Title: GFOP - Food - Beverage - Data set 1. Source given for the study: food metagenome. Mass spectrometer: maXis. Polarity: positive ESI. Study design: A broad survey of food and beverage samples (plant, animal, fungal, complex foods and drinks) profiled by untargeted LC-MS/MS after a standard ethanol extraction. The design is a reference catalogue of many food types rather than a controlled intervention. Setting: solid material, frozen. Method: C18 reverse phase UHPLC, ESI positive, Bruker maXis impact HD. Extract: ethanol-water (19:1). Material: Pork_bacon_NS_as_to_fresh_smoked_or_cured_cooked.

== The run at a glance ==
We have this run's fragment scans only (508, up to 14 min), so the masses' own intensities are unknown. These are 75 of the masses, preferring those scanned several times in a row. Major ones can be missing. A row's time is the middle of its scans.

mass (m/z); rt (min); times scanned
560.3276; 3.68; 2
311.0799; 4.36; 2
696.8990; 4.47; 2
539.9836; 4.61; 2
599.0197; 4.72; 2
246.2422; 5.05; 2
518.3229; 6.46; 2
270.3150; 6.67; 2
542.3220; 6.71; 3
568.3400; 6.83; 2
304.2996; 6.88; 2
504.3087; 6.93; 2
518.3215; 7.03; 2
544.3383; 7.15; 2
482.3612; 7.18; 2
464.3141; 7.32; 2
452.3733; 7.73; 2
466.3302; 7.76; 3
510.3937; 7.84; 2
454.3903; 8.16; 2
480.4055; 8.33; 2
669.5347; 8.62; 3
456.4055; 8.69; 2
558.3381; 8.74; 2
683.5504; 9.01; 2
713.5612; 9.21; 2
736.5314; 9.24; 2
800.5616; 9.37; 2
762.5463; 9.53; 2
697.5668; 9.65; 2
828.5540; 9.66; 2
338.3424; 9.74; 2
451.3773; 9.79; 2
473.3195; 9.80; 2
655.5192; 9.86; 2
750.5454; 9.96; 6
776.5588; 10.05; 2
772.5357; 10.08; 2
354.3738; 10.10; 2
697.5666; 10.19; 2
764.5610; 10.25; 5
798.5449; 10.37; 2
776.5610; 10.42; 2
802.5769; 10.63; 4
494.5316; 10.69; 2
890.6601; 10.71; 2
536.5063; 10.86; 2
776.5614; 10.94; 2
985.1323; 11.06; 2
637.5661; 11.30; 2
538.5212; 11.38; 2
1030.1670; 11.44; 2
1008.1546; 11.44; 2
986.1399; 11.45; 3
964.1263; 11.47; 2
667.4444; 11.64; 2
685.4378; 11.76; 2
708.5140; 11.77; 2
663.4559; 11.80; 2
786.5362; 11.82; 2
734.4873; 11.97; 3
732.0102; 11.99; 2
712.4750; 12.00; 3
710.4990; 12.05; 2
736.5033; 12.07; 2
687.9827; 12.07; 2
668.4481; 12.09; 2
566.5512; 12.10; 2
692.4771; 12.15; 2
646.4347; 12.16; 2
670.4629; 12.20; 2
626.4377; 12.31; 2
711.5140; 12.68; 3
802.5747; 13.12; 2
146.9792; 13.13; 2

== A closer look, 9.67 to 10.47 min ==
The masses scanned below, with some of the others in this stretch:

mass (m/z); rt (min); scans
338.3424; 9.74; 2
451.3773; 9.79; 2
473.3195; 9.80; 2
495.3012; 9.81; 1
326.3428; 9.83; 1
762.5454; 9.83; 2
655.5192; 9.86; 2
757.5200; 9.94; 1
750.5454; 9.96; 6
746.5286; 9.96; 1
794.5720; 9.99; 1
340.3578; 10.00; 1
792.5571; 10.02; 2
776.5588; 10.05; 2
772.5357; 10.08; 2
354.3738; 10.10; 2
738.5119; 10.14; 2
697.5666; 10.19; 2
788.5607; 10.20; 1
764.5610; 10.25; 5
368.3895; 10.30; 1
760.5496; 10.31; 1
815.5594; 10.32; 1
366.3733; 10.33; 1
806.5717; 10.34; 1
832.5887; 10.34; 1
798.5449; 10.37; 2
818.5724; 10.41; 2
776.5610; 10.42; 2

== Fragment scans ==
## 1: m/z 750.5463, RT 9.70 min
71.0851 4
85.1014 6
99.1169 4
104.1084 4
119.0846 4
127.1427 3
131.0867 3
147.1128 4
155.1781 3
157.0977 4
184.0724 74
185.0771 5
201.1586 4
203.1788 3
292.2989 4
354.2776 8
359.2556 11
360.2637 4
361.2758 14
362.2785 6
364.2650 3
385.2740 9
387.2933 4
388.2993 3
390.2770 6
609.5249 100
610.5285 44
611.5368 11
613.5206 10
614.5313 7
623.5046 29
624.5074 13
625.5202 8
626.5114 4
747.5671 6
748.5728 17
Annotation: The ion is C43H77NO7P+. Confidence 0.99. Likely class: Glycerophospholipids.
Peak formulas, by exact mass: m/z 71.0851 C5H11+ | m/z 85.1014 C6H13+ | m/z 99.1169 C7H15+ | m/z 184.0724 C5H15NO4P+ | m/z 359.2556 C23H35O3+ | m/z 361.2758 C26H35N+• | m/z 385.2740 C25H37O3+ | m/z 609.5249 C41H69O3+ | m/z 611.5368 C41H71O3+ | m/z 613.5206 C40H69O4+ | m/z 623.5046 C41H67O4+ | m/z 625.5202 C41H69O4+

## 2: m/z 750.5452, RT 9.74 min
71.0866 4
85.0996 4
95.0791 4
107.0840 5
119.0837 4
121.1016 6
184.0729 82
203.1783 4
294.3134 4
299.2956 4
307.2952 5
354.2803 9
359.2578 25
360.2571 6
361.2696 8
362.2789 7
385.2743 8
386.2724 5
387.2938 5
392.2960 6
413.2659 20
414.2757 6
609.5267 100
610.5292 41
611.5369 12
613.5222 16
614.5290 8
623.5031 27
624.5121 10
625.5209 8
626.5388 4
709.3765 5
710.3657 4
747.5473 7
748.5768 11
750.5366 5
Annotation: Ion formula probably C43H77NO7P+. Confidence 0.79.
Peak formulas, by exact mass: m/z 121.1016 C9H13+ | m/z 184.0729 C5H15NO4P+ | m/z 203.1783 C15H23+ | m/z 294.3134 C20H40N+ | m/z 359.2578 C23H35O3+ | m/z 362.2789 C19H41NO3P+ | m/z 414.2757 C22H41NO4P+ | m/z 611.5369 C41H71O3+ | m/z 623.5031 C41H67O4+ | m/z 624.5121 C37H71NO4P+ | m/z 750.5366 precursor

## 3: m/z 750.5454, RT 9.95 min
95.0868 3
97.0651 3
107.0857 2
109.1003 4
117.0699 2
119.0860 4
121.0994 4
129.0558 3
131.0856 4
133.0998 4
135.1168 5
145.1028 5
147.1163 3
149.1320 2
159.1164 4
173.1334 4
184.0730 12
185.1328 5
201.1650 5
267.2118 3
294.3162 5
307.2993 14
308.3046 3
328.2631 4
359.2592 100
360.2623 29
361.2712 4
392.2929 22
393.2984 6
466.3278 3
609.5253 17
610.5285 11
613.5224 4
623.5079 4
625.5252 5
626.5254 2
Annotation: The ion is C43H77NO7P+. Confidence 1.00. Likely class: Glycerophospholipids.
Peak formulas, by exact mass: m/z 135.1168 C10H15+ | m/z 159.1164 C12H15+ | m/z 184.0730 C5H15NO4P+ | m/z 185.1328 C14H17+ | m/z 294.3162 C20H40N+ | m/z 307.2993 C21H39O+ | m/z 609.5253 C41H69O3+ | m/z 610.5285 C37H73NO3P+

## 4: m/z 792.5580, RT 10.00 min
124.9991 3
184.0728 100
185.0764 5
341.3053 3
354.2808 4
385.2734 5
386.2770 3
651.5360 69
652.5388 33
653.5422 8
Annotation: The ion is C45H79NO8P+. Confidence 0.97.
Peak formulas, by exact mass: m/z 184.0728 C5H15NO4P+ | m/z 385.2734 C25H37O3+ | m/z 651.5360 C43H71O4+

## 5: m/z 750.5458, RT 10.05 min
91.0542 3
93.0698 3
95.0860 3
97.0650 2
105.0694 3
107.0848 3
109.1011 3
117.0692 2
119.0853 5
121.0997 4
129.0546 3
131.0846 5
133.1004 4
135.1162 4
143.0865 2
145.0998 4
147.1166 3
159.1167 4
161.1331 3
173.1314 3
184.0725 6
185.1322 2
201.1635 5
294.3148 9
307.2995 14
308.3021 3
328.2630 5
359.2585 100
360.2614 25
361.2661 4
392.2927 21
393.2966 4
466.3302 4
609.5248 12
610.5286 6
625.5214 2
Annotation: The ion is C43H77NO7P+. Confidence 1.00.
Peak formulas, by exact mass: m/z 119.0853 C9H11+ | m/z 131.0846 C10H11+ | m/z 133.1004 C10H13+ | m/z 135.1162 C10H15+ | m/z 145.0998 C11H13+ | m/z 184.0725 C5H15NO4P+ | m/z 201.1635 C15H21+ | m/z 294.3148 C20H40N+ | m/z 307.2995 C21H39O+ | m/z 328.2630 C22H34NO+ | m/z 359.2585 C23H35O3+ | m/z 609.5248 C41H69O3+

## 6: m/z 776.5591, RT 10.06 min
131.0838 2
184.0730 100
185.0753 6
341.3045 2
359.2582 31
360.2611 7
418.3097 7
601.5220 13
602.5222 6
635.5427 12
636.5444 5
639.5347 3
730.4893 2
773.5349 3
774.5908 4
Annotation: The ion is C45H79NO7P+. Confidence 0.98.
Peak formulas, by exact mass: m/z 184.0730 C5H15NO4P+ | m/z 359.2582 C23H35O3+ | m/z 418.3097 C29H40NO+ | m/z 602.5222 C35H73NO4P+

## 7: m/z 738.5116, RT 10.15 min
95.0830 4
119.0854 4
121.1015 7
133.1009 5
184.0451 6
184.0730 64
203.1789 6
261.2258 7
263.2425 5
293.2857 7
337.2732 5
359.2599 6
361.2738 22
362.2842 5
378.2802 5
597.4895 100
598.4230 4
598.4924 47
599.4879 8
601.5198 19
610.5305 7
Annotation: The ion is C41H73NO8P+. Confidence 1.00.
Peak formulas, by exact mass: m/z 119.0854 C9H11+ | m/z 121.1015 C9H13+ | m/z 133.1009 C10H13+ | m/z 184.0730 C5H15NO4P+ | m/z 203.1789 C15H23+ | m/z 337.2732 C21H37O3+ | m/z 361.2738 C23H37O3+ | m/z 362.2842 C26H36N+ | m/z 598.4230 C33H61NO6P+ | m/z 601.5198 C39H69O4+

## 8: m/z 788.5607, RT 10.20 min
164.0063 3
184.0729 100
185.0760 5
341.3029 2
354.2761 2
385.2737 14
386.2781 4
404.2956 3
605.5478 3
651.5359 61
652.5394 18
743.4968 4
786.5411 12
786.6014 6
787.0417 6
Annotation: ether phosphatidylcholine; PC O-38:8; C46H78NO7P; [M+H]+. Only the total of carbons and double bonds is known.
Peak formulas, by exact mass: m/z 184.0729 C5H15NO4P+ | m/z 385.2737 C25H37O3+ | m/z 651.5359 C43H71O4+

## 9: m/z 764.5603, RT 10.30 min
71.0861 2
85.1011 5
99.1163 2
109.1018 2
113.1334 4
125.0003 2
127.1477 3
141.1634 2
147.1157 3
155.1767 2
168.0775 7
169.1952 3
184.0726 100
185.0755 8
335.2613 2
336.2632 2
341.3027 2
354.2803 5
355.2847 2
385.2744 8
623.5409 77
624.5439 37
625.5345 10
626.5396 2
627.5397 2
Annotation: Ion formula probably C44H79NO7P+. Confidence 0.82.
Peak formulas, by exact mass: m/z 85.1011 C6H13+ | m/z 168.0775 C5H15NO3P+ | m/z 184.0726 C5H15NO4P+ | m/z 623.5409 C42H71O3+

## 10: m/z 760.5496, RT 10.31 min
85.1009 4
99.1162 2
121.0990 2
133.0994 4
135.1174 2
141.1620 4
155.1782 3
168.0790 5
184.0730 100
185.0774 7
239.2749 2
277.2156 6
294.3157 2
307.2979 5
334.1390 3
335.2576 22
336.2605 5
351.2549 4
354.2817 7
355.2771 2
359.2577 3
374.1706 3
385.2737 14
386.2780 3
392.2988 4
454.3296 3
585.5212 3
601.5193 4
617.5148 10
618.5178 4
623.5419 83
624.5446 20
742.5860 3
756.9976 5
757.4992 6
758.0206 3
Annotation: Ion formula probably C41H79NO9P+. Confidence 0.79.
Peak formulas, by exact mass: m/z 85.1009 C6H13+ | m/z 168.0790 C12H10N+ | m/z 184.0730 C5H15NO4P+ | m/z 277.2156 C18H29O2+ | m/z 307.2979 C21H39O+ | m/z 335.2576 C21H35O3+ | m/z 385.2737 C25H37O3+ | m/z 601.5193 C39H69O4+ | m/z 617.5148 C39H69O5+

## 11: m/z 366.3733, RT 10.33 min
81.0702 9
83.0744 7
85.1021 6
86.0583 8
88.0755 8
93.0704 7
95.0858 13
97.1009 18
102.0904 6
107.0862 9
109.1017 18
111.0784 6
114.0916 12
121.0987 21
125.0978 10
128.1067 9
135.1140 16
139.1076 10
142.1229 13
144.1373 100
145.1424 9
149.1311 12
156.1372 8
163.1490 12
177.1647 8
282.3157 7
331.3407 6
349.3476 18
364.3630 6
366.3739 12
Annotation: The ion is C24H48NO+. Confidence 0.95.
Peak formulas, by exact mass: m/z 81.0702 C6H9+ | m/z 88.0755 C4H10NO+ | m/z 93.0704 C7H9+ | m/z 95.0858 C7H11+ | m/z 97.1009 C7H13+ | m/z 102.0904 C5H12NO+ | m/z 107.0862 C8H11+ | m/z 109.1017 C8H13+ | m/z 114.0916 C6H12NO+ | m/z 128.1067 C7H14NO+ | m/z 142.1229 C8H16NO+ | m/z 144.1373 C8H18NO+ | m/z 149.1311 C11H17+ | m/z 156.1372 C9H18NO+ | m/z 282.3157 C19H40N+ | m/z 366.3739 precursor

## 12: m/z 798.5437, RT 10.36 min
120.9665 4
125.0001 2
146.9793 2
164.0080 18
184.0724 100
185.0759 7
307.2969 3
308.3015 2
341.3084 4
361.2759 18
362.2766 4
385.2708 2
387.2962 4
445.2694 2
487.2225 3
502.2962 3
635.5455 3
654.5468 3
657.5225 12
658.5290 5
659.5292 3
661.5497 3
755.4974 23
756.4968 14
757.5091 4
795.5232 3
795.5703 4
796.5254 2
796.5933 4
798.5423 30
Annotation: Ion formula probably C45H78NNaO7P+. Confidence 0.85. Likely class: Glycerophospholipids.
Peak formulas, by exact mass: m/z 164.0080 C2H8NNaO4P+ | m/z 361.2759 C26H35N+• | m/z 755.4974 C43H73NaO7P+ | m/z 798.5423 precursor

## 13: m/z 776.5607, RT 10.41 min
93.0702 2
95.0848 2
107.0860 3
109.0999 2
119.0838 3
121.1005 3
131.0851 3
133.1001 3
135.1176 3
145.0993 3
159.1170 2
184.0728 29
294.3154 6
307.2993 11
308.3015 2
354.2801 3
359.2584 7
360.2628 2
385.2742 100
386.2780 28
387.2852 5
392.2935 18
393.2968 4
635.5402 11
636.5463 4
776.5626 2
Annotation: The ion is C45H79NO7P+. Confidence 1.00.
Peak formulas, by exact mass: m/z 184.0728 C5H15NO4P+ | m/z 294.3154 C20H40N+ | m/z 307.2993 C21H39O+ | m/z 359.2584 C23H35O3+ | m/z 385.2742 C25H37O3+ | m/z 392.2935 C27H38NO+ | m/z 635.5402 C43H71O3+ | m/z 776.5626 precursor

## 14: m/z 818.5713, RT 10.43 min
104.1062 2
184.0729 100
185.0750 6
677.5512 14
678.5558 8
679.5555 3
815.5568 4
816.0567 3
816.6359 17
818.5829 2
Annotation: The ion is C47H81NO8P+. Confidence 0.94.
Peak formulas, by exact mass: m/z 184.0729 C5H15NO4P+ | m/z 677.5512 C45H73O4+ | m/z 678.5558 C41H77NO4P+

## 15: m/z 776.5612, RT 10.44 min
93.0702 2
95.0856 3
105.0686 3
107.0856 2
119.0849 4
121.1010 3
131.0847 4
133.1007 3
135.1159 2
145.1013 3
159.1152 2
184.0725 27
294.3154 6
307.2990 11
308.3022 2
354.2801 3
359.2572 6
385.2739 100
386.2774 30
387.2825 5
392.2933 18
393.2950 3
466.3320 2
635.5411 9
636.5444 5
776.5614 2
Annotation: The ion is C45H79NO7P+. Confidence 1.00. Likely class: Glycerophospholipids.
Peak formulas, by exact mass: m/z 119.0849 C9H11+ | m/z 184.0725 C5H15NO4P+ | m/z 294.3154 C20H40N+ | m/z 307.2990 C21H39O+ | m/z 359.2572 C23H35O3+ | m/z 385.2739 C25H37O3+ | m/z 635.5411 C43H71O3+ | m/z 636.5444 C39H75NO3P+ | m/z 776.5614 precursor

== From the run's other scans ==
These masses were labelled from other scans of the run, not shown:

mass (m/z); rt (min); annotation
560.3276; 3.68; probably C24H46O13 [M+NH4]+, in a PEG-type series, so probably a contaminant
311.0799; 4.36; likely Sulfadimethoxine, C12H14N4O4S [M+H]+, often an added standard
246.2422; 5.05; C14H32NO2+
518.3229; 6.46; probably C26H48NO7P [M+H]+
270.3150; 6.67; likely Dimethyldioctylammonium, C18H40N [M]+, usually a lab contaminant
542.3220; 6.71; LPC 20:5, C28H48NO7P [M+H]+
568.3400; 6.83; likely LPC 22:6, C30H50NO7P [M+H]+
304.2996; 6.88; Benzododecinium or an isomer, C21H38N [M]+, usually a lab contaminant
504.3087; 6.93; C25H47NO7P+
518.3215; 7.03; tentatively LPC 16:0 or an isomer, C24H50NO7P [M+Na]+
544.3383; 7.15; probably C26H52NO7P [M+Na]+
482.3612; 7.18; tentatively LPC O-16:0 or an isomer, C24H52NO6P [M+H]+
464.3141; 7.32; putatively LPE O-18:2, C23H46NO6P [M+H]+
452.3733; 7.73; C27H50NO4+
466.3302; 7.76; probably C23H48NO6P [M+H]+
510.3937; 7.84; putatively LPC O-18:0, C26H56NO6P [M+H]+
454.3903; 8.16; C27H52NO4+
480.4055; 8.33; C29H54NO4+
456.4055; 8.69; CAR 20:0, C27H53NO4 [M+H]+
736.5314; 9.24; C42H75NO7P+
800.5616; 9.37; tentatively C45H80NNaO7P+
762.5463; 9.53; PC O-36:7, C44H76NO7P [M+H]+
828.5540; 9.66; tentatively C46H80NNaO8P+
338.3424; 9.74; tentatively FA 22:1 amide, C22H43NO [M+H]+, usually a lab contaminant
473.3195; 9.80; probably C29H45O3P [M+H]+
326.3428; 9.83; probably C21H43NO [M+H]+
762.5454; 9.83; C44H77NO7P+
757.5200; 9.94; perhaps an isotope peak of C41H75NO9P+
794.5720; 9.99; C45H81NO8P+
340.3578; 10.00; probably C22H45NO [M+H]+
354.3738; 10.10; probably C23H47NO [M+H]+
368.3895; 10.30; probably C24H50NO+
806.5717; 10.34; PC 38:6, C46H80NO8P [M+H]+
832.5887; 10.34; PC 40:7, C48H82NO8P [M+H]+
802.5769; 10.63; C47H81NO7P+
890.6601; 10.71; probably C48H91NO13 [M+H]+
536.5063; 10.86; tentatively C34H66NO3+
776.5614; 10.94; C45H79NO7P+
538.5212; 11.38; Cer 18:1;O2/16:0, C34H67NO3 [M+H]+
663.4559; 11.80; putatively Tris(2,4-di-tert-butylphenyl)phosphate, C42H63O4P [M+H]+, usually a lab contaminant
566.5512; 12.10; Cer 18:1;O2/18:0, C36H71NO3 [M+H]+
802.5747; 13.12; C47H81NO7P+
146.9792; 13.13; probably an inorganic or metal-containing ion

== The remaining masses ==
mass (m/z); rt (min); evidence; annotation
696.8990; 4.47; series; probably a PEG-type polymer or detergent, one of a series 44.026 Da apart in neutral mass
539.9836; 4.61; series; probably a PEG-type polymer or detergent, one of a series 44.026 Da apart in neutral mass
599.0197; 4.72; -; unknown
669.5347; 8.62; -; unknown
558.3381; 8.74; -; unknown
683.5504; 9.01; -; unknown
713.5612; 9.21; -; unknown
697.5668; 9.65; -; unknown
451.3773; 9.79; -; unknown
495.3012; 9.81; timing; probably [M+Na]+ of the molecule that gives 473.3195 (C29H45O3P)
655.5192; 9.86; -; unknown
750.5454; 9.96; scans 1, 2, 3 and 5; C43H77NO7P+
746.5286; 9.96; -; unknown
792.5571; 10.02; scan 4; C45H79NO8P+
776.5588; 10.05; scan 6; C45H79NO7P+
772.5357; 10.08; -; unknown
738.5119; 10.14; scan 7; C41H73NO8P+
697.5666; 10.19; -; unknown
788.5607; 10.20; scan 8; PC O-38:8, C46H78NO7P [M+H]+
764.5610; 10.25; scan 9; tentatively C44H79NO7P+
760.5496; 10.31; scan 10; tentatively C41H79NO9P+
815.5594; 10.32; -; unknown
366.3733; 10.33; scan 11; C24H48NO+
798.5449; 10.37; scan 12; tentatively C45H78NNaO7P+
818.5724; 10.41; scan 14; C47H81NO8P+
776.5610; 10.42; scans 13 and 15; C45H79NO7P+
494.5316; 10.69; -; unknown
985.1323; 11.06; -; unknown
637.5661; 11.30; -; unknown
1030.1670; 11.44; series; probably a PEG-type polymer or detergent, one of a series 44.026 Da apart in neutral mass
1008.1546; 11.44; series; probably a PEG-type polymer or detergent, one of a series 44.026 Da apart in neutral mass
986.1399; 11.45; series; probably a PEG-type polymer or detergent, one of a series 44.026 Da apart in neutral mass
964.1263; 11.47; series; probably a PEG-type polymer or detergent, one of a series 44.026 Da apart in neutral mass
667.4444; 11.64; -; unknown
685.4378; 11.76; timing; probably [M+Na]+ of the molecule that gives 663.4559 (putatively Tris(2,4-di-tert-butylphenyl)phosphate), usually a lab contaminant
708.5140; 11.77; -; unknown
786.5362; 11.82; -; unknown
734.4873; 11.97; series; probably a PEG-type polymer or detergent, one of a series 44.026 Da apart in neutral mass
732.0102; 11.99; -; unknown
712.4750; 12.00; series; probably a PEG-type polymer or detergent, one of a series 44.026 Da apart in neutral mass
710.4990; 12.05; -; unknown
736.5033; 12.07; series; probably a PEG-type polymer or detergent, one of a series 44.026 Da apart in neutral mass
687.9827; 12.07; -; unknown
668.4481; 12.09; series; probably a PEG-type polymer or detergent, one of a series 44.026 Da apart in neutral mass
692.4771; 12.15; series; probably a PEG-type polymer or detergent, one of a series 44.026 Da apart in neutral mass
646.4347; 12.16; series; probably a PEG-type polymer or detergent, one of a series 44.026 Da apart in neutral mass
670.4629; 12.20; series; probably a PEG-type polymer or detergent, one of a series 44.026 Da apart in neutral mass
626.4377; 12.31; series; probably a PEG-type polymer or detergent, one of a series 44.026 Da apart in neutral mass
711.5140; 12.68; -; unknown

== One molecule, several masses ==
- At 9.80 min, 2 masses probably come from one molecule, C29H45O3P: 473.3195 [M+H]+ and 495.3012 [M+Na]+.
- At 11.80 min, 2 masses probably come from one molecule, putatively Tris(2,4-di-tert-butylphenyl)phosphate (C42H63O4P), usually a lab contaminant: 663.4559 [M+H]+ and 685.4378 [M+Na]+.